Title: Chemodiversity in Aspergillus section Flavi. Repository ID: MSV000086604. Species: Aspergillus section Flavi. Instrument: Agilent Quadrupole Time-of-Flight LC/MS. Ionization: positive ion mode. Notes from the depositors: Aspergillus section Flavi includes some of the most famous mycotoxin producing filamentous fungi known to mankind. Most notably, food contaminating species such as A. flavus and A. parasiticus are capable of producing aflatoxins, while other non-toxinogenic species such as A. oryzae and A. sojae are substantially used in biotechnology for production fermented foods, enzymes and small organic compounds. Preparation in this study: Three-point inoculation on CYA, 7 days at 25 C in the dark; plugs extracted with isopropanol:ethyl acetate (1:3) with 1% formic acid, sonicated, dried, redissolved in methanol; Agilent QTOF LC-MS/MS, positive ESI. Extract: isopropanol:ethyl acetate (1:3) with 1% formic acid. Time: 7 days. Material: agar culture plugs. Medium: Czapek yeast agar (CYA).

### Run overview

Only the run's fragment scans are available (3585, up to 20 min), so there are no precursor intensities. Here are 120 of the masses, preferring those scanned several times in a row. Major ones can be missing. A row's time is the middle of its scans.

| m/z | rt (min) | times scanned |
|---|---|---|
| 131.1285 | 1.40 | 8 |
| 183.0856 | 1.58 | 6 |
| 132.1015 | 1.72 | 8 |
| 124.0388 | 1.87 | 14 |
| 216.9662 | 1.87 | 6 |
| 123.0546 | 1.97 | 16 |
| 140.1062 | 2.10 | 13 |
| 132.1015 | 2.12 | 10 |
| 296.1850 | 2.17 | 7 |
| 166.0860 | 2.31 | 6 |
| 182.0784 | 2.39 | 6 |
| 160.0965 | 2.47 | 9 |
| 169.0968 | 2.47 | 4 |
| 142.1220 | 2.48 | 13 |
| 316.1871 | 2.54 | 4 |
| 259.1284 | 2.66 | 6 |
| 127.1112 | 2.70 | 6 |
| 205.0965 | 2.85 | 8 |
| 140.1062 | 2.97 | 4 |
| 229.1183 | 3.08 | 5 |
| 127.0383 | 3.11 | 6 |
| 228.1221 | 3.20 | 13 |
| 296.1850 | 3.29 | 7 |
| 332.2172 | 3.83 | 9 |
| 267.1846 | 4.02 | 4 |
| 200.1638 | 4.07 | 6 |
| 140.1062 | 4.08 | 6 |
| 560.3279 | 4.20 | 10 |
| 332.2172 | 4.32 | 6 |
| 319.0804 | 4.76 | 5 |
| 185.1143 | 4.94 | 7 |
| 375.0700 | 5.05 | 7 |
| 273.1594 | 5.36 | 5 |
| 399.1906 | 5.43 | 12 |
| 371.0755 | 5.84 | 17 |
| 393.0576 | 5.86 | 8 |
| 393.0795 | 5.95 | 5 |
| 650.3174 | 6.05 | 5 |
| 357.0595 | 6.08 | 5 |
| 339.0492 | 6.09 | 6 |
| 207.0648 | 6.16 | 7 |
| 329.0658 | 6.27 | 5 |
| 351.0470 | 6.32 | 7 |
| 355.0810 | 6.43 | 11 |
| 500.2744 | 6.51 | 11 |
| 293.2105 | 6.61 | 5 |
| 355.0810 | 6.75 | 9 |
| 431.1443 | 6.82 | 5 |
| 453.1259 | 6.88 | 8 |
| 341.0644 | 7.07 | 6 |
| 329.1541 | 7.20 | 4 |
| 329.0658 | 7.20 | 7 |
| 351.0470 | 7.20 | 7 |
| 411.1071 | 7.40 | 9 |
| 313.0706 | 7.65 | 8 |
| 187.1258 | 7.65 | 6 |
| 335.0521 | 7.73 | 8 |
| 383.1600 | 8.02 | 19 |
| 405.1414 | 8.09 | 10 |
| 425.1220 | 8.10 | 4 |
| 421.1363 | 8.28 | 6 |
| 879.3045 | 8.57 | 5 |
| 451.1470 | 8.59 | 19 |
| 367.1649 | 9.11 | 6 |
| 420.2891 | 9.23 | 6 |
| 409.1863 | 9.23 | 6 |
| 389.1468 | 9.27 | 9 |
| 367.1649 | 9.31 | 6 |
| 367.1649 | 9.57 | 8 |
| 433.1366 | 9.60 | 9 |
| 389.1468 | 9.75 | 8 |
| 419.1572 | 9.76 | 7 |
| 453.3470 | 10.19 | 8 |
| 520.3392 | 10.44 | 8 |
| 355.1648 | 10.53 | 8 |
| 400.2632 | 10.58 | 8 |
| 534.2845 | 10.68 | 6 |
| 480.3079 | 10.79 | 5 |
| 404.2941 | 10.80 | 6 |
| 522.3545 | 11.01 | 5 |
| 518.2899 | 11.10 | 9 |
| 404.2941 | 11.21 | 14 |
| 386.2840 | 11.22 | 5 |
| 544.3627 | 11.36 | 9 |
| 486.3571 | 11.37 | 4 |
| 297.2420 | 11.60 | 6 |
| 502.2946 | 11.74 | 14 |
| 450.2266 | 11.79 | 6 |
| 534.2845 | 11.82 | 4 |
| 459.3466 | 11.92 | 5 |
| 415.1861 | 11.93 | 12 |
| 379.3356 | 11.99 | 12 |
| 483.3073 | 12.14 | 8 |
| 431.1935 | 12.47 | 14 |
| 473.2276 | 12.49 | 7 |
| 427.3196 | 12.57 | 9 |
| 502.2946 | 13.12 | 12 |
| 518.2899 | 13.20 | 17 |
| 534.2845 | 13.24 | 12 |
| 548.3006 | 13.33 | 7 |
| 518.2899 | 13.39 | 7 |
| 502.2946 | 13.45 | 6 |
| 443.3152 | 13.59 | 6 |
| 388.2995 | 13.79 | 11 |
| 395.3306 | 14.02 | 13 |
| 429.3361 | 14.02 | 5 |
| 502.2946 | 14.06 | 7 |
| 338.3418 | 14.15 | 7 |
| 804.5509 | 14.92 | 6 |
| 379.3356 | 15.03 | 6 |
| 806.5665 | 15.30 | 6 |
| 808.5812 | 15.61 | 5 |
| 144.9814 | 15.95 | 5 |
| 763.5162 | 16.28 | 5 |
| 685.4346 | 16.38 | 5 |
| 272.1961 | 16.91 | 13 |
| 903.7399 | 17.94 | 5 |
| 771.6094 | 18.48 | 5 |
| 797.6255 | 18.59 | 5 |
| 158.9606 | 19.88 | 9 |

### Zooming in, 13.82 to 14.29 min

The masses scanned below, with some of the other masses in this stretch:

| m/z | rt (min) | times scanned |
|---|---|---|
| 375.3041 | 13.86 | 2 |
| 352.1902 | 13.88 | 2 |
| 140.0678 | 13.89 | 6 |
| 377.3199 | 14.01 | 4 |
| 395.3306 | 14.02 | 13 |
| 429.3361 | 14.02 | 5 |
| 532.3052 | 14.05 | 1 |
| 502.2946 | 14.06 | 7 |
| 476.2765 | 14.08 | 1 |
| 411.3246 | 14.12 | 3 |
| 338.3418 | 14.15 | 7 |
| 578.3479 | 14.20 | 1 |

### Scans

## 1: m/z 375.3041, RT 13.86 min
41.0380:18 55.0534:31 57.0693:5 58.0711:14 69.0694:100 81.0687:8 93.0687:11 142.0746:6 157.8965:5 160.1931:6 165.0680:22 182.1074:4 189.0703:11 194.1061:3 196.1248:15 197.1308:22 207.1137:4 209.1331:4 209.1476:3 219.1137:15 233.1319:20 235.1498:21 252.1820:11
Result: Tentative composition C28H39+. This scan alone may not settle the call. Confidence 0.88.
Fragment ions:
  233.1319 C18H17+ (loss of C10H22)
  197.1308 C15H17+ (loss of C13H22)
  196.1248 C15H16+•
  93.0687 C7H9+
  81.0687 C6H9+
  69.0694 C5H9+
  57.0693 C4H9+
  55.0534 C4H7+
  41.0380 C3H5+

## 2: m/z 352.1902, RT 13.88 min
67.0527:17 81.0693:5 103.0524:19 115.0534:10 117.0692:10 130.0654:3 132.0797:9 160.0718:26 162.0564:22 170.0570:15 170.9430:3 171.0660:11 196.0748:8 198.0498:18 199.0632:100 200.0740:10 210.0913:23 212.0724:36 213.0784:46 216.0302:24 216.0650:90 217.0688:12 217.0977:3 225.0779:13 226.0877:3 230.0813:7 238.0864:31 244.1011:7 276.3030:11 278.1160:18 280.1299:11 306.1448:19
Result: Tentative composition C22H26NO3+. Confidence 0.70.
Fragment ions:
  278.1160 C18H16NO2+ (loss of C4H10O)
  238.0864 C15H12NO2+ (loss of C7H14O)
  230.0813 C13H12NO3+ (loss of C9H14)
  225.0779 C14H11NO2+•
  216.0650 C12H10NO3+ (loss of C10H16)
  213.0784 C13H11NO2+•
  210.0913 C14H12NO+ (loss of C8H14O2)
  199.0632 C12H9NO2+•
  196.0748 C13H10NO+ (loss of C9H16O2)
  132.0797 C9H10N+
  117.0692 C9H9+
  115.0534 C9H7+
  81.0693 C6H9+

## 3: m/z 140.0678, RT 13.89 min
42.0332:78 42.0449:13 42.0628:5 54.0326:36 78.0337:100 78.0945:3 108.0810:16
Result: Tentative composition C5H11NNaO2+. This scan alone may not settle the call.

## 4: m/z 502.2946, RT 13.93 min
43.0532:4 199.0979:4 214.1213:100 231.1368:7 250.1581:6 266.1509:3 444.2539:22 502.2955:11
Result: Tentative composition C32H40NO4+. Confidence 0.72. Class: Naphthopyrans.
Fragment ions:
  502.2955 C32H40NO4+ (precursor)
  444.2539 C29H34NO3+ (loss of C3H6O)
  250.1581 C18H20N+
  231.1368 C15H19O2+
  214.1213 C14H16NO+

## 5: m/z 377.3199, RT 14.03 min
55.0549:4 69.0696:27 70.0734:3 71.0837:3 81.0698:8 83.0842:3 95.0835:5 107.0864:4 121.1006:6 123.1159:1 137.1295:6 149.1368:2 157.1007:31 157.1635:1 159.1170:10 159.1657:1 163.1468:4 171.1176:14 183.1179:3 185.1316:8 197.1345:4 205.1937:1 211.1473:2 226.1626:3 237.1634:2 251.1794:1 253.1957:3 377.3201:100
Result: Ion formula C28H41+; adduct and structure open. Confidence 0.99.
Candidates for C28H44O2 [M+H-2H2O]+, with the chance of each:
  CC1=C(C=CC2=CCCC3(C)C2CCC3C(C)C=CC(C)C(C)C)CC(O)CC1O 6%
  CC(C)C(C)C=CC(C)C1CCC2C3=C(CCC21C)C1(C)CCC(O)CC1(O)C=C3 (in silico) 5%
  something else 89%
Fragment ions:
  377.3201 C28H41+ (precursor)
  253.1957 C19H25+ (loss of C9H16)
  237.1634 C18H21+ (loss of C10H20)
  211.1473 C16H19+ (loss of C12H22)
  185.1316 C14H17+ (loss of C14H24)
  163.1468 C12H19+
  159.1170 C12H15+
  157.1007 C12H13+
  121.1006 C9H13+
  83.0842 C6H11+
  81.0698 C6H9+
  69.0696 C5H9+
  55.0549 C4H7+

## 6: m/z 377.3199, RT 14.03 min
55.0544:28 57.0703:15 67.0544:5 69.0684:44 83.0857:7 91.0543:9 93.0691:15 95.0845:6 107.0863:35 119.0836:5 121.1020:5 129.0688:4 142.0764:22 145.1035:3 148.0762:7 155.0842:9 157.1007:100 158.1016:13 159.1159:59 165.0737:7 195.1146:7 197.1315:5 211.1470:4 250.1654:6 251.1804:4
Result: Tentative composition C28H41+. This scan alone may not settle the call. Confidence 0.77.
Fragment ions:
  251.1804 C19H23+ (loss of C9H18)
  197.1315 C15H17+ (loss of C13H24)
  159.1159 C12H15+
  157.1007 C12H13+
  155.0842 C12H11+
  142.0764 C11H10+•
  107.0863 C8H11+
  95.0845 C7H11+
  93.0691 C7H9+
  91.0543 C7H7+
  83.0857 C6H11+
  67.0544 C5H7+
  57.0703 C4H9+
  55.0544 C4H7+

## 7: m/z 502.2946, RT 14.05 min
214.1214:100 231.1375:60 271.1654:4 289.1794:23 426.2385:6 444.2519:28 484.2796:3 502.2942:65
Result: Tentative composition C32H40NO4+. Confidence 0.72.
Fragment ions:
  502.2942 C32H40NO4+ (precursor)
  444.2519 C29H34NO3+ (loss of C3H6O)
  426.2385 C29H32NO2+ (loss of C3H8O2)
  289.1794 C18H25O3+
  231.1375 C15H19O2+
  214.1214 C14H16NO+

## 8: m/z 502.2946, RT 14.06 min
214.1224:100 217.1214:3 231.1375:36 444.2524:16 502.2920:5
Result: Tentative composition C32H40NO4+. Confidence 0.72. Class: Naphthopyrans.
Fragment ions:
  502.2920 C32H40NO4+ (precursor)
  444.2524 C29H34NO3+ (loss of C3H6O)
  231.1375 C15H19O2+
  214.1224 C14H16NO+

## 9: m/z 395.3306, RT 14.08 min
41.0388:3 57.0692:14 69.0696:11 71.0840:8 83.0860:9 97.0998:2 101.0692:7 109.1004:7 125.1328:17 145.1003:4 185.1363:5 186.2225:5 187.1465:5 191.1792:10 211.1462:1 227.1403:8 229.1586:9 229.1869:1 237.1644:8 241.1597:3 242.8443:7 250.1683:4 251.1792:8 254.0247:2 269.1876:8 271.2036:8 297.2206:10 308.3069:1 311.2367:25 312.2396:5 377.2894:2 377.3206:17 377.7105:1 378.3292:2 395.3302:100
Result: Tentative composition C28H43O+. Confidence 0.90. Class: Steroids and steroid derivatives.
Fragment ions:
  395.3302 C28H43O+ (precursor)
  377.3206 C28H41+ (loss of H2O)
  311.2367 C22H31O+ (loss of C6H12)
  297.2206 C21H29O+ (loss of C7H14)
  271.2036 C19H27O+ (loss of C9H16)
  269.1876 C19H25O+ (loss of C9H18)
  251.1792 C19H23+ (loss of C9H20O)
  241.1597 C17H21O+ (loss of C11H22)
  237.1644 C18H21+ (loss of C10H22O)
  229.1586 C16H21O+ (loss of C12H22)
  191.1792 C14H23+
  187.1465 C14H19+
  145.1003 C11H13+
  125.1328 C9H17+
  109.1004 C8H13+
  97.0998 C7H13+
  83.0860 C6H11+
  69.0696 C5H9+
  57.0692 C4H9+
  41.0388 C3H5+

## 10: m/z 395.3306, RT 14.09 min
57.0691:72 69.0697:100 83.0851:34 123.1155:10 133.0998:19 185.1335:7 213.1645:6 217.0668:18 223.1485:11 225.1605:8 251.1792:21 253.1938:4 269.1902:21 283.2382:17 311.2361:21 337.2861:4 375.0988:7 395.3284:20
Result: Ion formula C28H43O+; adduct and structure open. Confidence 0.98. Class: Steroids and steroid derivatives.
Fragment ions:
  395.3284 C28H43O+ (precursor)
  337.2861 C25H37+ (loss of C3H6O)
  311.2361 C22H31O+ (loss of C6H12)
  269.1902 C19H25O+ (loss of C9H18)
  253.1938 C19H25+ (loss of C9H18O)
  251.1792 C19H23+ (loss of C9H20O)
  223.1485 C17H19+ (loss of C11H24O)
  213.1645 C16H21+ (loss of C12H22O)
  133.0998 C10H13+
  123.1155 C9H15+
  83.0851 C6H11+
  69.0697 C5H9+
  57.0691 C4H9+

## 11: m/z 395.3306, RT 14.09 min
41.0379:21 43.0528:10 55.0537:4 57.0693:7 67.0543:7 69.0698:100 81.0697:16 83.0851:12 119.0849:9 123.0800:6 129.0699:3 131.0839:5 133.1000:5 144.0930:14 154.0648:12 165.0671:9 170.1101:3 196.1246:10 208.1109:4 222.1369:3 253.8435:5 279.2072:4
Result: Ion formula C28H43O+; adduct and structure open. This scan alone may not settle the call. Confidence 0.98.
Fragment ions:
  144.0930 C11H12+•
  133.1000 C10H13+
  123.0800 C8H11O+
  119.0849 C9H11+
  83.0851 C6H11+
  81.0697 C6H9+
  69.0698 C5H9+
  67.0543 C5H7+
  57.0693 C4H9+
  55.0537 C4H7+
  41.0379 C3H5+

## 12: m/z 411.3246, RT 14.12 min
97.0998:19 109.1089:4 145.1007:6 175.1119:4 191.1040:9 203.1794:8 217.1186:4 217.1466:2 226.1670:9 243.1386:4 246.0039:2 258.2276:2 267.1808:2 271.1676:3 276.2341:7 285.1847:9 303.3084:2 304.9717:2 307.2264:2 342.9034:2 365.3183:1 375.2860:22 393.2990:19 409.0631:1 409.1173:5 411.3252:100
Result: Tentative composition C28H43O2+.

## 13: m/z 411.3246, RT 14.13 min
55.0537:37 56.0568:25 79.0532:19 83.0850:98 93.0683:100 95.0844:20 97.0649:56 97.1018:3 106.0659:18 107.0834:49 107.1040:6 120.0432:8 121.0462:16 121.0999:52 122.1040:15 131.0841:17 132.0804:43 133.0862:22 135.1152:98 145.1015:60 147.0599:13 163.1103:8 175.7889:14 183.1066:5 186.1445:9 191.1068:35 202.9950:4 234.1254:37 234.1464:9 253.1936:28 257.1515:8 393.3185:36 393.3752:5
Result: Tentative composition C28H43O2+.

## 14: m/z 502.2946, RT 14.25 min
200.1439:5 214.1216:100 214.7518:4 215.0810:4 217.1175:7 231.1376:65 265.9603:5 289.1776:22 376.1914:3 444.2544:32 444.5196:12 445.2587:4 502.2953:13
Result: Tentative composition C32H40NO4+. Confidence 0.72. Class: Naphthopyrans.
Fragment ions:
  502.2953 C32H40NO4+ (precursor)
  444.2544 C29H34NO3+ (loss of C3H6O)
  289.1776 C18H25O3+
  231.1376 C15H19O2+
  214.1216 C14H16NO+
  200.1439 C14H18N+

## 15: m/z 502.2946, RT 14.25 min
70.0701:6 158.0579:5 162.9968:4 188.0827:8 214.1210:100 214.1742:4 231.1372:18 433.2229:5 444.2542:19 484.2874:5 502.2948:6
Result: Tentative composition C32H40NO4+. Confidence 0.72.
Fragment ions:
  502.2948 C32H40NO4+ (precursor)
  444.2542 C29H34NO3+ (loss of C3H6O)
  231.1372 C15H19O2+
  214.1210 C14H16NO+

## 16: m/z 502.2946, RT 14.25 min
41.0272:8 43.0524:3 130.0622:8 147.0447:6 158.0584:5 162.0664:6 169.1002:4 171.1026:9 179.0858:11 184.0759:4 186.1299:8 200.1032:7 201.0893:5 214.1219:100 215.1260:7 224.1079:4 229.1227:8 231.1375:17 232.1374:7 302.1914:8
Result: Tentative composition C32H40NO4+. This scan alone may not settle the call. Confidence 0.71.
Fragment ions:
  302.1914 C22H24N+
  231.1375 C15H19O2+
  229.1227 C15H17O2+
  224.1079 C15H14NO+
  214.1219 C14H16NO+
  201.0893 C13H13O2+
  184.0759 C12H10NO+
  179.0858 C14H11+
  169.1002 C13H13+
  158.0584 C10H8NO+
  147.0447 C9H7O2+

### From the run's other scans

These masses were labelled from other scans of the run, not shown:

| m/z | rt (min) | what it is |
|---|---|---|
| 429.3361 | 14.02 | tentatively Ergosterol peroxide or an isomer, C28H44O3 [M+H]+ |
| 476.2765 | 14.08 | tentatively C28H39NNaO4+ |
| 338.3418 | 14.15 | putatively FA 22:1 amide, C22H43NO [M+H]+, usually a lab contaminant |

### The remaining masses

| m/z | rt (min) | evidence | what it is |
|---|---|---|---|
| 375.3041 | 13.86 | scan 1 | tentatively C28H39+ |
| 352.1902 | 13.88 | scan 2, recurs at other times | tentatively C22H26NO3+ (perhaps background, or a peak's tail) |
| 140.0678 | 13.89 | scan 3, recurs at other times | tentatively C5H11NNaO2+ (perhaps background, or a peak's tail) |
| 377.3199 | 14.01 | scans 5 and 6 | C28H41+ |
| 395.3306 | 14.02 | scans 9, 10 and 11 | tentatively C28H43O+ |
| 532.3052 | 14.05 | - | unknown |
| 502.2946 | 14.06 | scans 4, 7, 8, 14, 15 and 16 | tentatively C32H40NO4+ |
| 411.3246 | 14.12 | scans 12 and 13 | tentatively C28H43O2+ |
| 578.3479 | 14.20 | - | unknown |